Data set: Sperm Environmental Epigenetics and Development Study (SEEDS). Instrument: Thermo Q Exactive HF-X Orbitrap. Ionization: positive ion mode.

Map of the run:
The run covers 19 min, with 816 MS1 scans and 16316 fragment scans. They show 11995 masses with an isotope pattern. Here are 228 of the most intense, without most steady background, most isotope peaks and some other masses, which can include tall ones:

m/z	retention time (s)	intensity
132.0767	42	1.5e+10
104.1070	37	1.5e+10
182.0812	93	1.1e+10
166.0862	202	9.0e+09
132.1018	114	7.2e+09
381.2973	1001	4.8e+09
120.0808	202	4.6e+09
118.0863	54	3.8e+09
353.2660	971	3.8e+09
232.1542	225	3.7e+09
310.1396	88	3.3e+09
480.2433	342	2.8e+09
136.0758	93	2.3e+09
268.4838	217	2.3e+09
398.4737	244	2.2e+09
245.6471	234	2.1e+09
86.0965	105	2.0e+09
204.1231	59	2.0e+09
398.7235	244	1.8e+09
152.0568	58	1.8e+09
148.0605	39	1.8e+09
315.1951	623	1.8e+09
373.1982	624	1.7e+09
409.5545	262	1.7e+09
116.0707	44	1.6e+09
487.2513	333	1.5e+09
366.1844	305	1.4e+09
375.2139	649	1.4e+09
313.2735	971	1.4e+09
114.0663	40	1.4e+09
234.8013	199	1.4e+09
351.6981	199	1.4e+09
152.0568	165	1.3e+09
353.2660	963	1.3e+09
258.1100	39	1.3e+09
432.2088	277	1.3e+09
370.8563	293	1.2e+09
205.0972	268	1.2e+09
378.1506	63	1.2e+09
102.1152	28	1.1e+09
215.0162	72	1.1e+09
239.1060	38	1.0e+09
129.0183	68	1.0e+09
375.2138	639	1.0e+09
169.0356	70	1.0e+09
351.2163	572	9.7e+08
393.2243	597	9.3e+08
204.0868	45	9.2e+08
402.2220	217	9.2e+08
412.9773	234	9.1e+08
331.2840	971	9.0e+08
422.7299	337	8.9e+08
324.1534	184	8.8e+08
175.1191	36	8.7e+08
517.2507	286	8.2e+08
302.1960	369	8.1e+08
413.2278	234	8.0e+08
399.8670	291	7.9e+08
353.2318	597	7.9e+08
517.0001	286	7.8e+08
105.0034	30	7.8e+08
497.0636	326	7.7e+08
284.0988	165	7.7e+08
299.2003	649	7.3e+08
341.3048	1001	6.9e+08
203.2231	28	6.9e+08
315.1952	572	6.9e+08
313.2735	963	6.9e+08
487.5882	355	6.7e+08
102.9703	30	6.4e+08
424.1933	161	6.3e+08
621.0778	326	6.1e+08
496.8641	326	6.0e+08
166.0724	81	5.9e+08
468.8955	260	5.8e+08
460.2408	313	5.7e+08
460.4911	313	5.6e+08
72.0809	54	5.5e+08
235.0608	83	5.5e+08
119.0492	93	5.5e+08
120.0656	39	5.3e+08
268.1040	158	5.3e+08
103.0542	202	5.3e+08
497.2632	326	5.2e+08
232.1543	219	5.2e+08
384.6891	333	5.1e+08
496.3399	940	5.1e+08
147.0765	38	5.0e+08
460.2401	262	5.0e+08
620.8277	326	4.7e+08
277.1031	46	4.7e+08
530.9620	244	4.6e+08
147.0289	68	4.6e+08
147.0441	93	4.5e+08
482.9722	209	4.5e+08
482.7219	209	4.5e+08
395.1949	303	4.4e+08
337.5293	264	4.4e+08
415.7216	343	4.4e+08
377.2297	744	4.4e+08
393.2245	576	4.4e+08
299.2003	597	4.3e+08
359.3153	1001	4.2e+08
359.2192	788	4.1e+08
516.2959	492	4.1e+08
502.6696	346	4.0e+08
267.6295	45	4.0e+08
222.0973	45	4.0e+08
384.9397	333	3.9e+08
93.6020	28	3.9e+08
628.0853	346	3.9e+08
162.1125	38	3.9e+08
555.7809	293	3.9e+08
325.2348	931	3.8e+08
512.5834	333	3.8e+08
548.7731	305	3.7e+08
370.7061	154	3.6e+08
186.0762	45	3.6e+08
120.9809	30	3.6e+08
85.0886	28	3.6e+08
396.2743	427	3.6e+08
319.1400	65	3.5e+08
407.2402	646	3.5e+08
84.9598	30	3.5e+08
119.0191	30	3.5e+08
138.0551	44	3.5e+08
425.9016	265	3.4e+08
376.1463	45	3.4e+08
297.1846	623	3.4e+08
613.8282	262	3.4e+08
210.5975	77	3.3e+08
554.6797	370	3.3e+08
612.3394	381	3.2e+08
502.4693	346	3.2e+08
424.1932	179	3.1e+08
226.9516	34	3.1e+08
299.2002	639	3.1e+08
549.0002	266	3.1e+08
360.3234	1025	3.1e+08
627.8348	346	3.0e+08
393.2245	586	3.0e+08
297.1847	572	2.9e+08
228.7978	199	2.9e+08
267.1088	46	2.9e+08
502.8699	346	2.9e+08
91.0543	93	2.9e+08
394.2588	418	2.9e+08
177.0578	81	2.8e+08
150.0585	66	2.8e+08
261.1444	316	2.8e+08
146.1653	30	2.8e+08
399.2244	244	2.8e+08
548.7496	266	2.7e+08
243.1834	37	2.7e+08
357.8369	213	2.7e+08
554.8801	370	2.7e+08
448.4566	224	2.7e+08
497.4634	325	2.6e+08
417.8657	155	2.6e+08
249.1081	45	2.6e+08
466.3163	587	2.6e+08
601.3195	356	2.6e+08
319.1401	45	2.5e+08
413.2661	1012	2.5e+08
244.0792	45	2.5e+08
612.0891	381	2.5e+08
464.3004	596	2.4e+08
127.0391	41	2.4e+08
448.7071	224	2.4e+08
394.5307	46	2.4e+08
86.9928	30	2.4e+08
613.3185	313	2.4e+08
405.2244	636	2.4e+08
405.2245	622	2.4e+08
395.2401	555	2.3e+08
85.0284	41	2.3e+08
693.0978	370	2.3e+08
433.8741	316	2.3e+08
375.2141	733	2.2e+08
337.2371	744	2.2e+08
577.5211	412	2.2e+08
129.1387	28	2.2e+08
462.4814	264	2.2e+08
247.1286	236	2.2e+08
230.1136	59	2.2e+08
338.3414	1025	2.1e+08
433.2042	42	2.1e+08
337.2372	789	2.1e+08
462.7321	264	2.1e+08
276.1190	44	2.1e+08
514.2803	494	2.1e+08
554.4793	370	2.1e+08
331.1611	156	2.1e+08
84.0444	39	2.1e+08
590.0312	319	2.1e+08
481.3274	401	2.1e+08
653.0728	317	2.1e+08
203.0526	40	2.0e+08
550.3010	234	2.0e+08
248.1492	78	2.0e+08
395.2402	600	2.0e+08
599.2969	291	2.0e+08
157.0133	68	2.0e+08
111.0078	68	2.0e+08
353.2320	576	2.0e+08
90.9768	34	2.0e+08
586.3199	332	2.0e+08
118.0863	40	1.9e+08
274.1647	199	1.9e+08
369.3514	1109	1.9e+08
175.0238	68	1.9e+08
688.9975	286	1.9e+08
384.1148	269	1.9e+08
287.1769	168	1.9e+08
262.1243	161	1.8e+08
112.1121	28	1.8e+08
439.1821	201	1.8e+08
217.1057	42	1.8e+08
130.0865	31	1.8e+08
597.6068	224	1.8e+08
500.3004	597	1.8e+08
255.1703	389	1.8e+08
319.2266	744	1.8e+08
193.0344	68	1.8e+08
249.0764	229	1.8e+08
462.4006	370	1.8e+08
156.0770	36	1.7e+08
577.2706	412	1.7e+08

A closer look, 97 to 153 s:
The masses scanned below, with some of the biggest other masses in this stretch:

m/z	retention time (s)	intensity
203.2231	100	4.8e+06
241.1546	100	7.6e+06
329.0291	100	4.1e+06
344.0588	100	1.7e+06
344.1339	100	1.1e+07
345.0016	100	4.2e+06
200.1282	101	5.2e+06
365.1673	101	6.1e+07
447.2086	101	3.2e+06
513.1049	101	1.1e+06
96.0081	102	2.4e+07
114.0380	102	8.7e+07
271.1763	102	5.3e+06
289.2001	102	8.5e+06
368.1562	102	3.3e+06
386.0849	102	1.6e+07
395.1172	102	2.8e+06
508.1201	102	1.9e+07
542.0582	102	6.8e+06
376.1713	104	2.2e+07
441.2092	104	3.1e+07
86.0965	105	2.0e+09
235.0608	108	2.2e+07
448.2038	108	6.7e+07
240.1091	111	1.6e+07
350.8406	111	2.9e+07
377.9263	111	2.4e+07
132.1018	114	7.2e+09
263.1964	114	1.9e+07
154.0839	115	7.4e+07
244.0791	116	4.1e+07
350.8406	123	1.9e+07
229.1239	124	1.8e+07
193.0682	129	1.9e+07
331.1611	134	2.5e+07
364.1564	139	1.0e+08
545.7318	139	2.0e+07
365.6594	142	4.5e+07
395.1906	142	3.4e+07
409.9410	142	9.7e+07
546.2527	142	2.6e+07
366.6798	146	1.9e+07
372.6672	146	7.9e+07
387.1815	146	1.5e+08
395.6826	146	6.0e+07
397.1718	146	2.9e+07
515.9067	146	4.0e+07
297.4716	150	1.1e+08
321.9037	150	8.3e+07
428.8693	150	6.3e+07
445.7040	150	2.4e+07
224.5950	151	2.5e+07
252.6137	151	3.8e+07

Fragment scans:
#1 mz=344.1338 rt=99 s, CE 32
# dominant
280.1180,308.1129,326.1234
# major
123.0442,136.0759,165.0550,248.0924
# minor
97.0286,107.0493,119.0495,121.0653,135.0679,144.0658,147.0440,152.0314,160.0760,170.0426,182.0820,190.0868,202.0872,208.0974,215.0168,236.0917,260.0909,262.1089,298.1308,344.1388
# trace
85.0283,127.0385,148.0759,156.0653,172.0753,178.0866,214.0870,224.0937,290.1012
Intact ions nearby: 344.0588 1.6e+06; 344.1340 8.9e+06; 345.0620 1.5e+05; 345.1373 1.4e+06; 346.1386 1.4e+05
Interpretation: C15H22NO8+; most likely C15H21NO8 as [M+H]+. No structure assigned. Estimated probability 0.95. Likely class: Carboxylic acids and derivatives.
Possible structures for C15H21NO8 [M+H]+ (probability): 0.18 N-(1-deoxy-fructopyranos-1-yl)-tyrosine betaine, O=C(O)C(Cc1ccc(O)cc1)NCC1(O)OCC(O)C(O)C1O | 0.17 N-Fructosyl tyrosine, O=C(O)C(Cc1ccc(O)cc1)NCC1(O)OC(CO)C(O)C1O | 0.03 O=C(O)C(Cc1ccc(O)cc1)NCC(=O)C(O)C(O)C(O)CO | 0.62 other
Fragment ions: m/z 97.0286 C5H5O2+ | m/z 107.0493 C7H7O+ | m/z 119.0495 C8H7O+ | m/z 121.0653 C8H9O+ | m/z 123.0442 C7H7O2+ | m/z 127.0385 C6H7O3+ | m/z 136.0759 C8H10NO+ | m/z 144.0658 C6H10NO3+ | m/z 147.0440 C9H7O2+ (loss of C6H15NO6) | m/z 160.0760 C10H10NO+ (loss of C5H12O7) | m/z 165.0550 C9H9O3+ (loss of C6H13NO5) | m/z 172.0753 C11H10NO+ | m/z 182.0820 C9H12NO3+ (loss of C6H10O5) | m/z 190.0868 C11H12NO2+ (loss of C4H10O6) | m/z 202.0872 C12H12NO2+ | m/z 208.0974 C11H14NO3+ (loss of C4H8O5) | m/z 236.0917 C12H14NO4+ (loss of C3H8O4) | m/z 248.0924 C13H14NO4+ | m/z 280.1180 C14H18NO5+ (loss of CH2O2 + H2O) | m/z 308.1129 C15H18NO6+ (loss of 2 H2O) | m/z 326.1234 C15H20NO7+ (loss of H2O)

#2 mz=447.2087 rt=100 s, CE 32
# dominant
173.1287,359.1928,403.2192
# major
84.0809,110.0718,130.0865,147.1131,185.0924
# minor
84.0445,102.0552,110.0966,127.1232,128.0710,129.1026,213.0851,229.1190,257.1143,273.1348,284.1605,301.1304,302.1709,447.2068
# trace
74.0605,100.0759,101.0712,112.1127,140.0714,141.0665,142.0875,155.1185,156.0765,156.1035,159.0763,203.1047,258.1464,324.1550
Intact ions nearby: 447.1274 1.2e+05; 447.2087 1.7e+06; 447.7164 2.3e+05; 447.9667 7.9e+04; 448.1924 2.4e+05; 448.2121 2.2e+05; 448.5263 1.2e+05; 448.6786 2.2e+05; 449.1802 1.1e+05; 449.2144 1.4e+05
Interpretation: Best ion formula, uncertain: C18H31N4O9+. The call may need more than this one scan. Estimated probability 0.77.
Fragment ions: m/z 84.0445 C4H6NO+ | m/z 84.0809 C5H10N+ | m/z 101.0712 C4H9N2O+ | m/z 102.0552 C4H8NO2+ | m/z 110.0718 C5H8N3+ | m/z 110.0966 C7H12N+ | m/z 127.1232 C7H15N2+ | m/z 128.0710 C6H10NO2+ | m/z 129.1026 C6H13N2O+ | m/z 130.0865 C6H12NO2+ | m/z 147.1131 C6H15N2O2+ | m/z 159.0763 C6H11N2O3+ | m/z 173.1287 C8H17N2O2+ | m/z 185.0924 C8H13N2O3+ | m/z 229.1190 C10H17N2O4+ | m/z 257.1143 C11H17N2O5+ (loss of C7H14N2O4) | m/z 284.1605 C13H22N3O4+ (loss of C5H9NO5) | m/z 301.1304 C15H17N4O3+ | m/z 302.1709 C13H24N3O5+ (loss of C5H7NO4) | m/z 324.1550 C15H22N3O5+ (loss of C3H9NO4) | m/z 359.1928 C15H27N4O6+ (loss of C3H4O3) | m/z 403.2192 C17H31N4O7+ (loss of CO2) | m/z 447.2068 C18H31N4O9+ (precursor)

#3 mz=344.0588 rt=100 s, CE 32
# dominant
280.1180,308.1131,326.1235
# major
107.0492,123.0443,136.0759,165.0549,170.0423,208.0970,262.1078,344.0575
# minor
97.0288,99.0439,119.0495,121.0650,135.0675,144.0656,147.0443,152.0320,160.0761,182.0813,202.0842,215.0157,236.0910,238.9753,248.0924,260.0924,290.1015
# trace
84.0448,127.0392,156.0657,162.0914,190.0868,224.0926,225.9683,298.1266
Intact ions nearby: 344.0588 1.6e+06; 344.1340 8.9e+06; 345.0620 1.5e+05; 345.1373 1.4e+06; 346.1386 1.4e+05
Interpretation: C11H15NNaO10+; most likely C11H15NO10 as [M+Na]+. No structure assigned. Some main peaks are unassigned, so the spectrum may be mixed. The spectrum may be mixed.

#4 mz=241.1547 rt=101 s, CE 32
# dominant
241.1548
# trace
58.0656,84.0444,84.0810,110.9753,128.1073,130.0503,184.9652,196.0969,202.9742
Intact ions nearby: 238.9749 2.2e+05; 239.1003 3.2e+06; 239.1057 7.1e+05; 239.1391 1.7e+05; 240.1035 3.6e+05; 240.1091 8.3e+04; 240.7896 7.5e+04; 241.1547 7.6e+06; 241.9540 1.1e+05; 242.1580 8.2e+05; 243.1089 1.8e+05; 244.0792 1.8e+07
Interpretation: Ion formula C12H21N2O3+; adduct and structure open. Estimated probability 0.98.
Fragment ions: m/z 58.0656 C3H8N+ (loss of C9H13NO3) | m/z 84.0444 C4H6NO+ (loss of C8H15NO2) | m/z 84.0810 C5H10N+ (loss of C7H11NO3) | m/z 128.1073 C7H14NO+ (loss of C5H7NO2) | m/z 130.0503 C5H8NO3+ (loss of C7H13N) | m/z 196.0969 C10H14NO3+ (loss of C2H7N) | m/z 241.1548 C12H21N2O3+ (precursor)

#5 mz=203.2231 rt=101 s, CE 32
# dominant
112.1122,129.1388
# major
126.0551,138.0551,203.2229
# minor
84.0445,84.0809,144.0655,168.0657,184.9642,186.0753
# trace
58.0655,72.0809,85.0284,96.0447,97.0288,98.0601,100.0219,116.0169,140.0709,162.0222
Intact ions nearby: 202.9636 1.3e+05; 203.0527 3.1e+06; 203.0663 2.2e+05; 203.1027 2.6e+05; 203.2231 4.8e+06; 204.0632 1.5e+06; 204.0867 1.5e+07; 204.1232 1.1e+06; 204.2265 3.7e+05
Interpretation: Likely Spermine, NCCCNCCCCNCCCN (C10H26N4, [M+H]+). Some main peaks are unassigned, so the spectrum may be mixed.

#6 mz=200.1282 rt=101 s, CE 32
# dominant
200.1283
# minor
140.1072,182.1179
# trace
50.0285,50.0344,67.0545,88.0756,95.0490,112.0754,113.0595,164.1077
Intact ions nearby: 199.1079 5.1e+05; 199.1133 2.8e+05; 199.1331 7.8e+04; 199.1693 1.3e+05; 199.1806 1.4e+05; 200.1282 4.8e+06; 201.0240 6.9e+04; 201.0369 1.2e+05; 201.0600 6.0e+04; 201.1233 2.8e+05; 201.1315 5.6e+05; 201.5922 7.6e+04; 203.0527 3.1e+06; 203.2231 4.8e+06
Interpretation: Ion formula C10H18NO3+; adduct and structure open. Estimated probability 0.99.
Fragment ions: m/z 67.0545 C5H7+ (loss of C5H11NO3) | m/z 88.0756 C4H10NO+ (loss of C6H8O2) | m/z 95.0490 C6H7O+ (loss of C4H11NO2) | m/z 112.0754 C6H10NO+ (loss of C4H8O2) | m/z 113.0595 C6H9O2+ (loss of C4H9NO) | m/z 140.1072 C8H14NO+ (loss of C2H4O2) | m/z 164.1077 C10H14NO+ (loss of 2 H2O) | m/z 182.1179 C10H16NO2+ (loss of H2O) | m/z 200.1283 C10H18NO3+ (precursor)

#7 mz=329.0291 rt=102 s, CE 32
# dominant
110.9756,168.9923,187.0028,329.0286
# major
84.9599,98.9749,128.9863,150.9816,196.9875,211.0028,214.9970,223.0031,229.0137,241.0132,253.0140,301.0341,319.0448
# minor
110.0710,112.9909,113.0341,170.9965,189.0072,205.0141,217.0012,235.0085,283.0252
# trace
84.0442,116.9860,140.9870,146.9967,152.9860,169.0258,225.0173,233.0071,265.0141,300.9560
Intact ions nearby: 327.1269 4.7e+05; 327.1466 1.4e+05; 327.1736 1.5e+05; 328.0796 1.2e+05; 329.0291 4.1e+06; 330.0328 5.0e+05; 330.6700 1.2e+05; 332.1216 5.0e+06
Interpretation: Reads as calcium adduct ion (CaC10H13N2O8+). Estimated probability 0.76.

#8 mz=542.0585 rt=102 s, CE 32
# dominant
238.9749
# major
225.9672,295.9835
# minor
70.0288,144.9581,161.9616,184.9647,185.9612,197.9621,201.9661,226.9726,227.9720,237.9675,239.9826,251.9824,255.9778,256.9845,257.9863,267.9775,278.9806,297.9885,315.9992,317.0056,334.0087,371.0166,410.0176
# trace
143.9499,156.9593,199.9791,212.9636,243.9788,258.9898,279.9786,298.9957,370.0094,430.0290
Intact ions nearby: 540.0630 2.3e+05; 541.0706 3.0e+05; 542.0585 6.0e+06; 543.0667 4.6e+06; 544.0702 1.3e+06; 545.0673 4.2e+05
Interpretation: Likely inorganic or metal-containing ion. Estimated probability 0.80.

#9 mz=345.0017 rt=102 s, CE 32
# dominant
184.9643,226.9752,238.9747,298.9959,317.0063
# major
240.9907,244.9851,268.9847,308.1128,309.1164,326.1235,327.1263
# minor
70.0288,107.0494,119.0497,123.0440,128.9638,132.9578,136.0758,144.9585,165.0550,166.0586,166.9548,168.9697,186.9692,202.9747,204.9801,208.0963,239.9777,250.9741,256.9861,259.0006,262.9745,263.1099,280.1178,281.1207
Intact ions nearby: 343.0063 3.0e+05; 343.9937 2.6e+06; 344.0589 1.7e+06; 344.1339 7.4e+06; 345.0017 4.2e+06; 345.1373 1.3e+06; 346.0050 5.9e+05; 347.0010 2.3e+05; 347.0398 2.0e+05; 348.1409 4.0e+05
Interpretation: Likely inorganic or metal-containing ion. Estimated probability 0.80.

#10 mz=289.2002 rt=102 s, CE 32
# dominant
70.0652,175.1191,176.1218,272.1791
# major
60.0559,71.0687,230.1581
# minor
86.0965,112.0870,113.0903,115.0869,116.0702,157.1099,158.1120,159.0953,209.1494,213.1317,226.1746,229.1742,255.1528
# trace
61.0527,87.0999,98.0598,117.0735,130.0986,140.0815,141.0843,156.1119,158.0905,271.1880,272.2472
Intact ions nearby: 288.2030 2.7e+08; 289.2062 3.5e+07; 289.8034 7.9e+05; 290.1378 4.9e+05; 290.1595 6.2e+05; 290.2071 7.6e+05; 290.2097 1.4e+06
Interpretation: Small ions: 115.0869 C5H11N2O+, 112.0870 C5H10N3+, 86.0965 C5H12N+, 70.0652 C4H8N+. Commonly read as 70.0652 (proline immonium), though other structures fit. The spectrum may be mixed.

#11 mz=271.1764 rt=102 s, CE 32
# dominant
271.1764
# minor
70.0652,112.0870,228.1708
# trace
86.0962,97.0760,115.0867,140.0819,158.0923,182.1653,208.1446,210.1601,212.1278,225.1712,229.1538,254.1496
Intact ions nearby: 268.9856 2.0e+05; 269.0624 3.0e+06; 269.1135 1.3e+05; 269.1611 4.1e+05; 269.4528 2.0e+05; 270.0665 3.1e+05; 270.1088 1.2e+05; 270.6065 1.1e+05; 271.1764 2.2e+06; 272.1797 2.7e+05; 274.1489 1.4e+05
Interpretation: Ion formula C12H23N4O3+; adduct and structure open. Estimated probability 0.99. Likely class: Carboxylic acids and derivatives.
Fragment ions: m/z 70.0652 C4H8N+ | m/z 86.0962 C5H12N+ (loss of C7H11N3O3) | m/z 97.0760 C5H9N2+ (loss of C7H14N2O3) | m/z 112.0870 C5H10N3+ (loss of C7H13NO3) | m/z 140.0819 C6H10N3O+ (loss of C6H13NO2) | m/z 158.0923 C6H12N3O2+ (loss of C6H11NO) | m/z 182.1653 C10H20N3+ (loss of C2H3NO3) | m/z 208.1446 C11H18N3O+ (loss of CH5NO2) | m/z 225.1712 C11H21N4O+ (loss of CH2O2) | m/z 228.1708 C11H22N3O2+ (loss of HNCO) | m/z 254.1496 C12H20N3O3+ (loss of NH3) | m/z 271.1764 C12H23N4O3+ (precursor)

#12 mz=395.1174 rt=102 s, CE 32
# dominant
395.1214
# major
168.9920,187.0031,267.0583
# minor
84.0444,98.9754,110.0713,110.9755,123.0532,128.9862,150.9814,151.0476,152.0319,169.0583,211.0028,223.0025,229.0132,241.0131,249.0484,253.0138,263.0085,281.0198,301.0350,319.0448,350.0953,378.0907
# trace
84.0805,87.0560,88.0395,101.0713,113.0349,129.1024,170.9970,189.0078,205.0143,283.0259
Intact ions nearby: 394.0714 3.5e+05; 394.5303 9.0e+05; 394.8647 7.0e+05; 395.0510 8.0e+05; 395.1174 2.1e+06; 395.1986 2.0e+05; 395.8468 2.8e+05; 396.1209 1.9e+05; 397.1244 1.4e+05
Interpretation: Mass differences fit NH3 to 378.0907, CH3NO to 350.0953. Small ions: 129.1024 C6H13N2O+, 113.0349 C4H5N2O2+, 110.0713 C5H8N3+, 101.0713 C4H9N2O+, 88.0395 C3H6NO2+, 84.0805 C5H10N+, 84.0444 C4H6NO+. Commonly read as 110.0713 (histidine immonium), 84.0444 (glutamate or glutamine fragment), though other structures fit. The spectrum may be mixed.

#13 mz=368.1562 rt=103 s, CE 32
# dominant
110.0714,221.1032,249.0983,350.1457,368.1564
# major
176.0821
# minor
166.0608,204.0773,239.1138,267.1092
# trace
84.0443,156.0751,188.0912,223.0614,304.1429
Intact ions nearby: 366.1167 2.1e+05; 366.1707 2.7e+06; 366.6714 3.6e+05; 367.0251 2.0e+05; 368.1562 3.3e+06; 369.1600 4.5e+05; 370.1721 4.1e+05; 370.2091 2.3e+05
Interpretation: Ion formula C15H22N5O6+; adduct and structure open. Estimated probability 1.00. Likely class: Polypeptides.
Possible structures (probability): 0.18 CC(O)C(NC(=O)C(Cc1cnc[nH]1)NC(=O)C(N)CCC(=O)O)C(=O)O as [M+H-H2O]+ | 0.03 O=C1CCC(C(=O)NC(Cc2cnc[nH]2)C(=O)NC(CCO)C(=O)O)N1 as [M+H]+ (in silico) | 0.79 other
Fragment ions: m/z 84.0443 C4H6NO+ | m/z 110.0714 C5H8N3+ | m/z 166.0608 C7H8N3O2+ | m/z 176.0821 C9H10N3O+ (loss of C6H12N2O5) | m/z 204.0773 C10H10N3O2+ (loss of C5H12N2O4) | m/z 221.1032 C10H13N4O2+ (loss of C5H9NO4) | m/z 239.1138 C10H15N4O3+ (loss of C5H7NO3) | m/z 249.0983 C11H13N4O3+ (loss of C4H9NO3) | m/z 267.1092 C11H15N4O4+ (loss of C4H7NO2) | m/z 350.1457 C15H20N5O5+ (loss of H2O) | m/z 368.1564 C15H22N5O6+ (precursor)

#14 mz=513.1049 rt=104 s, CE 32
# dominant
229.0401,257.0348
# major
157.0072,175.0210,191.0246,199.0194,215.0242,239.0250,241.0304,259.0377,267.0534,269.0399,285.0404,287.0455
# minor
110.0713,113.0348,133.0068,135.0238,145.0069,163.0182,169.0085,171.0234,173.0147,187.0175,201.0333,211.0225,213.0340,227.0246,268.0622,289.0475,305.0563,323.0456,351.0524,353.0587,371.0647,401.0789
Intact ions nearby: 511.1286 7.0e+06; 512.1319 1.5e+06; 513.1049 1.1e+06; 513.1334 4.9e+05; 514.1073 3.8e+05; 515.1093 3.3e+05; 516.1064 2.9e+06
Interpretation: Mass differences fit C6H10O5 to 351.0524. Small ions: 113.0348 C4H5N2O2+, 110.0713 C5H8N3+.

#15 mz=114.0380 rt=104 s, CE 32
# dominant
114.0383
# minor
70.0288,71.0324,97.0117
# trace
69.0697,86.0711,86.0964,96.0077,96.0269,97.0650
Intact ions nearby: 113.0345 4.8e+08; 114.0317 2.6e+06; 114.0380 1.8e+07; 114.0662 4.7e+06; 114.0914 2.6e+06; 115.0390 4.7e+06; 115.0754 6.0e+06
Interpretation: Ion formula C4H5N2O2+; adduct and structure open. The selected precursor is its M+1 isotope peak.

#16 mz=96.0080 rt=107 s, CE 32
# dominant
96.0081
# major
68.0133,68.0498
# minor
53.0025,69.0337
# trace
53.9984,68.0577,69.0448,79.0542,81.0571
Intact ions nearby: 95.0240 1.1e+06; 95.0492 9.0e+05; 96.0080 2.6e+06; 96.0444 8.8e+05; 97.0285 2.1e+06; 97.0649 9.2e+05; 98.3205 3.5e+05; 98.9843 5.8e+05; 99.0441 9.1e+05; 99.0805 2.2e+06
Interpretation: Ion formula C4H2NO2+; adduct and structure open. Another ion of the same compound would help confirm this.

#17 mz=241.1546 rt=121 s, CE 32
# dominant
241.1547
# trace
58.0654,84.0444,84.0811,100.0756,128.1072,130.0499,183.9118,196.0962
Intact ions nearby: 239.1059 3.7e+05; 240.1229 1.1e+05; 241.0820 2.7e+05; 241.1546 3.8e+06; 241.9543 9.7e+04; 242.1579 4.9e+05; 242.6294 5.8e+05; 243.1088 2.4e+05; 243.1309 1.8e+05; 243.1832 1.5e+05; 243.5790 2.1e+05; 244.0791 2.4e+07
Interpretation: Ion formula C12H21N2O3+; adduct and structure open. Estimated probability 0.98.
Fragment ions: m/z 58.0654 C3H8N+ (loss of C9H13NO3) | m/z 84.0444 C4H6NO+ (loss of C8H15NO2) | m/z 84.0811 C5H10N+ (loss of C7H11NO3) | m/z 100.0756 C5H10NO+ (loss of C7H11NO2) | m/z 128.1072 C7H14NO+ (loss of C5H7NO2) | m/z 130.0499 C5H8NO3+ (loss of C7H13N) | m/z 196.0962 C10H14NO3+ (loss of C2H7N) | m/z 241.1547 C12H21N2O3+ (precursor)

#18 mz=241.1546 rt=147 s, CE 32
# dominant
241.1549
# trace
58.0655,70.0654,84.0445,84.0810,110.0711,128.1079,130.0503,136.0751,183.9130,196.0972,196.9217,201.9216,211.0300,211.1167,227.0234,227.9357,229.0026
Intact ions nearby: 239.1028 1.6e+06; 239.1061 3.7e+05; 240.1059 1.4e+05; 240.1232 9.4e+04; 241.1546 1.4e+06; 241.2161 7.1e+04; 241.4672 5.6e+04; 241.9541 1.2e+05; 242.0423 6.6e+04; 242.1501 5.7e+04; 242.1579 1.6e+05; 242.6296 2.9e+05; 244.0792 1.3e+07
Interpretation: Best ion formula, uncertain: C12H21N2O3+. Estimated probability 0.86.
Fragment ions: m/z 58.0655 C3H8N+ (loss of C9H13NO3) | m/z 70.0654 C4H8N+ (loss of C8H13NO3) | m/z 84.0445 C4H6NO+ (loss of C8H15NO2) | m/z 84.0810 C5H10N+ (loss of C7H11NO3) | m/z 128.1079 C7H14NO+ (loss of C5H7NO2) | m/z 130.0503 C5H8NO3+ (loss of C7H13N) | m/z 136.0751 C8H10NO+ (loss of C4H11NO2) | m/z 196.0972 C10H14NO3+ (loss of C2H7N) | m/z 241.1549 C12H21N2O3+ (precursor)

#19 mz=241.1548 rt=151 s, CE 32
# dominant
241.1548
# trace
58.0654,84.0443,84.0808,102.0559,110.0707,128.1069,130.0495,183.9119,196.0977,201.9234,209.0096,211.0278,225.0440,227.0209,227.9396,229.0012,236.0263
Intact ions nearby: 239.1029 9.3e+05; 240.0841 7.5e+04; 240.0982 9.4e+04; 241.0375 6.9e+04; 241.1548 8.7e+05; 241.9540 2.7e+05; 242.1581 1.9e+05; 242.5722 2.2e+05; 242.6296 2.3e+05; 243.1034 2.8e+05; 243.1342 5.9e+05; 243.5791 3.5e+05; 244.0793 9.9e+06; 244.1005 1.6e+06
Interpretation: Best ion formula, uncertain: C12H21N2O3+.

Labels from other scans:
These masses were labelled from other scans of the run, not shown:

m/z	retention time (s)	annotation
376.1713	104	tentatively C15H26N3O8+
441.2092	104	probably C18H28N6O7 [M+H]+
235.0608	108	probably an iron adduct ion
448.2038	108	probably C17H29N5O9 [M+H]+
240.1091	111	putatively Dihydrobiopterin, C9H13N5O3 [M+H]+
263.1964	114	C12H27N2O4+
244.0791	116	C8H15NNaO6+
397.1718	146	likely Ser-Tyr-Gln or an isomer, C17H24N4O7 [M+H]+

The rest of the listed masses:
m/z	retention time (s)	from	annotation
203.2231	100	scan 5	likely Spermine, C10H26N4 [M+H]+ (the spectrum may be mixed)
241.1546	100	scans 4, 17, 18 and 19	C12H21N2O3+
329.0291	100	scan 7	probably a calcium adduct ion
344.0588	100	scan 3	probably C11H15NO10 [M+Na]+ (the spectrum may be mixed)
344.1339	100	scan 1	probably C15H21NO8 [M+H]+
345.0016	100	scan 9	probably an inorganic or metal-containing ion
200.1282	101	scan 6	C10H18NO3+
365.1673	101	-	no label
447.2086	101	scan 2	tentatively C18H31N4O9+
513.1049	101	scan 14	no label
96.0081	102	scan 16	probably C4H2NO2+
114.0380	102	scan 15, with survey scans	probably an isotope peak of 113.0346
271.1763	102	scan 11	C12H23N4O3+
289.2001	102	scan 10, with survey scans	probably an isotope peak of 288.2029
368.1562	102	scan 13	C15H22N5O6+
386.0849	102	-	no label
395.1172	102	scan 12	no label
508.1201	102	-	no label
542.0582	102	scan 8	probably an inorganic or metal-containing ion
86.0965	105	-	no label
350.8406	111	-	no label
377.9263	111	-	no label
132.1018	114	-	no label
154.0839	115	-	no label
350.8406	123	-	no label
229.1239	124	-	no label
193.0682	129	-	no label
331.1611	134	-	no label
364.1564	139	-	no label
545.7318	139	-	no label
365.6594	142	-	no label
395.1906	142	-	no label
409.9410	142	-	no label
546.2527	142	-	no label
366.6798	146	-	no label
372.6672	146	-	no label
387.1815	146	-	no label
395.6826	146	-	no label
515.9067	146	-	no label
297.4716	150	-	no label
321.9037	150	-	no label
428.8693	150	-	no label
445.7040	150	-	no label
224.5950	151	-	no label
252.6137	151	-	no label